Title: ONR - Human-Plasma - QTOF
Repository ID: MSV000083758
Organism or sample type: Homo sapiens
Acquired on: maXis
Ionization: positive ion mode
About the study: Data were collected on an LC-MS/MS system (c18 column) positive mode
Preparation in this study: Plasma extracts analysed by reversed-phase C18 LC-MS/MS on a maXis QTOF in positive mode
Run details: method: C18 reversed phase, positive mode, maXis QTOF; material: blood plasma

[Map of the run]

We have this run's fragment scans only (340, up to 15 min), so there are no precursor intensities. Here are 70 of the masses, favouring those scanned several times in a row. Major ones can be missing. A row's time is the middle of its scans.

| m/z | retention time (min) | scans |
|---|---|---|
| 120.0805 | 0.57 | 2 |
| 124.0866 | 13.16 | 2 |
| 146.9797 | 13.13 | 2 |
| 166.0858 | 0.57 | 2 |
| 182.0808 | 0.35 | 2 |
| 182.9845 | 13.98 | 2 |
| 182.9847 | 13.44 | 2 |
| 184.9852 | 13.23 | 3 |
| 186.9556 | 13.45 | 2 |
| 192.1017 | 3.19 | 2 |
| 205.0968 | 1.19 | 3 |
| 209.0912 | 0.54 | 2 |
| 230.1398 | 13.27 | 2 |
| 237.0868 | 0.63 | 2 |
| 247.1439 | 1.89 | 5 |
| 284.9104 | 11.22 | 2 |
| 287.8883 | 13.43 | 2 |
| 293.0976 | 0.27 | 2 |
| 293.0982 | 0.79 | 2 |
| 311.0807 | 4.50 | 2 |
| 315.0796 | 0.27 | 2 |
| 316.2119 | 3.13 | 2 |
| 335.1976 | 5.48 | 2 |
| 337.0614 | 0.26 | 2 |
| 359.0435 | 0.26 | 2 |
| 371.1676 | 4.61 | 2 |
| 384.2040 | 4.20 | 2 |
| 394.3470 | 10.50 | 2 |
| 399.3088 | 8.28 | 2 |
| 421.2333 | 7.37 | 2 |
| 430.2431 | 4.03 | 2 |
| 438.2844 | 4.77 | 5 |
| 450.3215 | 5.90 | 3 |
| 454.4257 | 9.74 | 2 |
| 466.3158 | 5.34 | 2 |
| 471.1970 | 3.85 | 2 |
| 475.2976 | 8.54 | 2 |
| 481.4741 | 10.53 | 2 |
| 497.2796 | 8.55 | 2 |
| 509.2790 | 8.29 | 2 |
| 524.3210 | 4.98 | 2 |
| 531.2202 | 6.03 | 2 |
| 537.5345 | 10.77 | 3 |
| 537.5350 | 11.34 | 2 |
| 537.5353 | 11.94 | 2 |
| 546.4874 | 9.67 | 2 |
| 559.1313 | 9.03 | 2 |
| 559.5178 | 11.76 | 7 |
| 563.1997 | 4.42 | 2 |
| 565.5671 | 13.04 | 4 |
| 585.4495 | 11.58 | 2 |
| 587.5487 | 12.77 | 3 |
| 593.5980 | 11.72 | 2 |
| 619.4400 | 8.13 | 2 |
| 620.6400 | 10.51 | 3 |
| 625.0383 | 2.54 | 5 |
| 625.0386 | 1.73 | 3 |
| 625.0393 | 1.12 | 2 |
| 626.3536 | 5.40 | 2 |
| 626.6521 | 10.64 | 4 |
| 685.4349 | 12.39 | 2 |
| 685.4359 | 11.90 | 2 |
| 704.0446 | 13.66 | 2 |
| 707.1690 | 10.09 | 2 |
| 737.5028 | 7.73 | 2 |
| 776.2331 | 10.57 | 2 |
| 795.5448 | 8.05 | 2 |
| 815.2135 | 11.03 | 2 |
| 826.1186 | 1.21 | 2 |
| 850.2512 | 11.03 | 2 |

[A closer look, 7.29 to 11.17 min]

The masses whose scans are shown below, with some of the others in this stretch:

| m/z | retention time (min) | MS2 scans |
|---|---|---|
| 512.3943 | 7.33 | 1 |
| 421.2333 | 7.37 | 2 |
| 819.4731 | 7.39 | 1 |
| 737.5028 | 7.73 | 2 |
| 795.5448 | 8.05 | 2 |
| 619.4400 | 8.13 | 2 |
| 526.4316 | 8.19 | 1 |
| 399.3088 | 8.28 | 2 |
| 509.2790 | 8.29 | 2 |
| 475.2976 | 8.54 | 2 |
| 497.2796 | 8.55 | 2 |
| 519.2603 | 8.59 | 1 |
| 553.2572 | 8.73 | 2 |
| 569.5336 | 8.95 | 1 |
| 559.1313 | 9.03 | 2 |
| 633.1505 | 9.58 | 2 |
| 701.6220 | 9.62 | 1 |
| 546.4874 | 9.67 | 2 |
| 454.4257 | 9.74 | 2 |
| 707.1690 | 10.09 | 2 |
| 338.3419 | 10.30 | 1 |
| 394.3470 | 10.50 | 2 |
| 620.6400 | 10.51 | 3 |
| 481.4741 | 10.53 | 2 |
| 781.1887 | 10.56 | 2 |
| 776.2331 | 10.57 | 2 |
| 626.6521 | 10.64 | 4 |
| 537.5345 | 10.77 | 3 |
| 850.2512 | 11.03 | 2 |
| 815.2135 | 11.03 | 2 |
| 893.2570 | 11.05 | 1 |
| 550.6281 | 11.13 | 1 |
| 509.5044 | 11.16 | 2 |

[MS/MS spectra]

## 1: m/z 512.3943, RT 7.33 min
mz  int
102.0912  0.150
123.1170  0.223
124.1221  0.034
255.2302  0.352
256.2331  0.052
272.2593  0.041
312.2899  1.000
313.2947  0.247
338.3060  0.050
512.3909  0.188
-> Ion C29H54NO6+, likely [M+H]+ of C29H53NO6; structure open.
Ranked candidates for C29H53NO6 [M+H]+:
  CCCCCCCCCCCCCC(=O)OCCN1C(C)(C)CC(OC(=O)CCC(=O)O)CC1(C)C (in silico) 17%
  other 83%
Fragment ions:
  512.3909 = C29H54NO6+ (precursor)
  338.3060 = C21H40NO2+
  312.2899 = C19H38NO2+
  272.2593 = C16H34NO2+
  255.2302 = C16H31O2+
  123.1170 = C9H15+
  102.0912 = C5H12NO+

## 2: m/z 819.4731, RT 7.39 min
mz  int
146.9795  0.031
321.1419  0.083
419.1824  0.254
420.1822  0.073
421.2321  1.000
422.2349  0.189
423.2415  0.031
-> Tentative composition C36H78NaO14P2+.
Fragment ions:
  421.2321 = C18H39NaO7P+
  321.1419 = C12H27NaO6P+

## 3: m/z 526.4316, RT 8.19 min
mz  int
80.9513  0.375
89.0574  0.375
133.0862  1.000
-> Tentative composition C27H60NO8+.
Ranked candidates for C27H56O8 [M+NH4]+:
  CCCCCCCCCCCCCOCCOCCOCCOCCOCCOCCOCCO 11%
  other 89%

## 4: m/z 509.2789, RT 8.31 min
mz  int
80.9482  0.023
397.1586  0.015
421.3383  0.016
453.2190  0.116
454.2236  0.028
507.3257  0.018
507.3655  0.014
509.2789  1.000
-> Tentative composition C29H43NaO4P+. This ion alone may not settle the call.

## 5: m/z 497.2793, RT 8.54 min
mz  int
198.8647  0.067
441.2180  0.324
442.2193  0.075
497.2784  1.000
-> Composition C28H43NaO4P+; not identified further. This ion alone may not settle the call.

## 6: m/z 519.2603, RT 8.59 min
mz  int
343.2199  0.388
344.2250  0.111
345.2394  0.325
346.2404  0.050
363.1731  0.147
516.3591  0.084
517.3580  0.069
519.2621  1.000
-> Tentative composition C32H36N2NaO3+. This ion alone may not settle the call.

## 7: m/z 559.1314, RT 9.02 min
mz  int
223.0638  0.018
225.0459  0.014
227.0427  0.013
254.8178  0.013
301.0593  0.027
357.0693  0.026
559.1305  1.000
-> Reads as siloxane background ion. This scan alone may not settle the call.

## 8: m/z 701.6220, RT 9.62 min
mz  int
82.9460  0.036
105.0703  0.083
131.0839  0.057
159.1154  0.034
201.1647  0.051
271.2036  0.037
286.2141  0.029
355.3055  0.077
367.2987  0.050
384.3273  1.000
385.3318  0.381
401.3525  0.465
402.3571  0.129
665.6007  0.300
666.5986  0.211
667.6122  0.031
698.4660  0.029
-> Tentative composition C44H81N2O4+. Class: Fatty Acyls.
Ranked candidates for C44H80N2O4 [M+H]+:
  CCCCCCC(O)CCCCCCCCCCC(=O)NCc1cccc(CNC(=O)CCCCCCCCCCC(O)CCCCCC)c1 28%
  CCCCCCC(O)CCCCCCCCCCC(=O)NCc1ccc(CNC(=O)CCCCCCCCCCC(O)CCCCCC)cc1 17%
  CCCCCCCC(O)CCCCCCCCCC(=O)NCc1cccc(CNC(=O)CCCCCCCCCC(O)CCCCCCC)c1 3%
  other 52%
Fragment ions:
  401.3525 = C26H45N2O+
  384.3273 = C26H42NO+
  367.2987 = C26H39O+
  105.0703 = C8H9+

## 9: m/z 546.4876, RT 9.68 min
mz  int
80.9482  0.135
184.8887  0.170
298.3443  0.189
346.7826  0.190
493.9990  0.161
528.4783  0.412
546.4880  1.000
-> Tentative composition C35H64NO3+. This scan alone may not settle the call.

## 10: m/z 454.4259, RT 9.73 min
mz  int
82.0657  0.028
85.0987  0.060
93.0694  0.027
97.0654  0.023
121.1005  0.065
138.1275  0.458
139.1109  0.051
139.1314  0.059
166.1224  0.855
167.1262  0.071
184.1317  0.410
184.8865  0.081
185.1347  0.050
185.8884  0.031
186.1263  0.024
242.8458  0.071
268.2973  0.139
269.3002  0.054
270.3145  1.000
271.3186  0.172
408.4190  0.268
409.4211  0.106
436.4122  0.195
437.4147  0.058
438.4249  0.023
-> Tentatively 10-(octadecylamino)-10-oxodecanoic acid, CCCCCCCCCCCCCCCCCCNC(=O)CCCCCCCCC(=O)O or a related isomer (C28H55NO3, [M+H]+). Class: Fatty Acyls.
Fragment ions:
  436.4122 = C28H54NO2+ loss of H2O
  408.4190 = C27H54NO+ loss of CH2O2
  270.3145 = C18H40N+
  166.1224 = C10H16NO+
  139.1109 = C9H15O+
  138.1275 = C9H16N+
  121.1005 = C9H13+

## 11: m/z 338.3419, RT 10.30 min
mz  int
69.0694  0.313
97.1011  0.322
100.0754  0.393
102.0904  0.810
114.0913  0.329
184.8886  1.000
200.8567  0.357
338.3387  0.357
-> Composition C22H44NO+; not identified further. This scan alone may not settle the call.
Fragment ions:
  338.3387 = C22H44NO+ (precursor)
  114.0913 = C6H12NO+
  102.0904 = C5H12NO+
  100.0754 = C5H10NO+
  97.1011 = C7H13+
  69.0694 = C5H9+

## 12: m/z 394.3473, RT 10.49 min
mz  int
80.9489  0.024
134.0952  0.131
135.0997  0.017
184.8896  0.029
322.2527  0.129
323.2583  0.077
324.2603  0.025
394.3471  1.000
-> Composition C28H44N+; not identified further. This scan alone may not settle the call.

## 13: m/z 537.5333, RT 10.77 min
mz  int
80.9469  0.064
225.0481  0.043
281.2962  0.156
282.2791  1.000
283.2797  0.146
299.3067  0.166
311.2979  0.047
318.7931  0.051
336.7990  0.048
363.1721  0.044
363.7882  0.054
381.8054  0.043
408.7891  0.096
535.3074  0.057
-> Tentatively N-[2-(hexadecanoylamino)ethyl]hexadecanamide, CCCCCCCCCCCCCCCC(=O)NCCNC(=O)CCCCCCCCCCCCCCC or a related isomer (C34H68N2O2, [M+H]+). Class: Fatty Acyls.
Fragment ions:
  282.2791 = C18H36NO+

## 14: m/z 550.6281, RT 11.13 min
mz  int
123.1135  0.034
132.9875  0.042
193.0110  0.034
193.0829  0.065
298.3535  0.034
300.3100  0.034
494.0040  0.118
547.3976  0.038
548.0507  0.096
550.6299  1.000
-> Tentative composition C38H80N+.

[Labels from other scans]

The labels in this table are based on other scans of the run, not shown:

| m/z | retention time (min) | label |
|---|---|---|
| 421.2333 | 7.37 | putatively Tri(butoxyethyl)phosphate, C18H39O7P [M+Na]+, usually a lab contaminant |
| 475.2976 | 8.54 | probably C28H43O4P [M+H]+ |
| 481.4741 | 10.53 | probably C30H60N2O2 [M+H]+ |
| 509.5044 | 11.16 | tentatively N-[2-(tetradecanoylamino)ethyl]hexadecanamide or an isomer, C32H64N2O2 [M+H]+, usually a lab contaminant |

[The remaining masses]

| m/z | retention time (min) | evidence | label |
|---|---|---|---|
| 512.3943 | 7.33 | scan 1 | probably C29H53NO6 [M+H]+ |
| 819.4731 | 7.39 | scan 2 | tentatively C36H78NaO14P2+ |
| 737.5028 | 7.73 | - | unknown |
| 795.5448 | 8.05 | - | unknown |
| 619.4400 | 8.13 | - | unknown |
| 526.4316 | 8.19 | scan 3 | tentatively C27H60NO8+ |
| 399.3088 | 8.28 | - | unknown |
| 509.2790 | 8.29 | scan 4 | tentatively C29H43NaO4P+ |
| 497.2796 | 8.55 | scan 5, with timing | probably [M+Na]+ of the molecule that gives 475.2976 (C28H43O4P) |
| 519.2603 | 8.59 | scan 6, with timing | tentatively C32H36N2NaO3+, though it may just be [M+2Na-H]+ of the molecule that gives 475.2976 (C28H43O4P) |
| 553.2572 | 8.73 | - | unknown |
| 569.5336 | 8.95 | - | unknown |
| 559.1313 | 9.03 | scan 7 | probably a siloxane background ion |
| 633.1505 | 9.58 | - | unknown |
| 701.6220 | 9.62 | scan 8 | tentatively C44H81N2O4+ |
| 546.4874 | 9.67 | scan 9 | tentatively C35H64NO3+ |
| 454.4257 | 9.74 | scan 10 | tentatively 10-(octadecylamino)-10-oxodecanoic acid or an isomer, C28H55NO3 [M+H]+, usually a lab contaminant |
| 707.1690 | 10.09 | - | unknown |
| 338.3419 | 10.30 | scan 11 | probably C22H44NO+ |
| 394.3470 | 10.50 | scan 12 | probably C28H44N+ |
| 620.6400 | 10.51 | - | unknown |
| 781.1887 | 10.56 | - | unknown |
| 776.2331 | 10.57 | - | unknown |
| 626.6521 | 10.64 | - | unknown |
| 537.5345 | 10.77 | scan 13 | tentatively N-[2-(hexadecanoylamino)ethyl]hexadecanamide or an isomer, C34H68N2O2 [M+H]+, usually a lab contaminant |
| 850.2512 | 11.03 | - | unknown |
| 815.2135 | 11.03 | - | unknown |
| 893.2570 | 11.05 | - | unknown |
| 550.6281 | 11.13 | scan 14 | tentatively C38H80N+ |

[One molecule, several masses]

- At 8.54 min, 2 masses probably come from one molecule, C28H43O4P: 475.2976 [M+H]+ and 497.2796 [M+Na]+.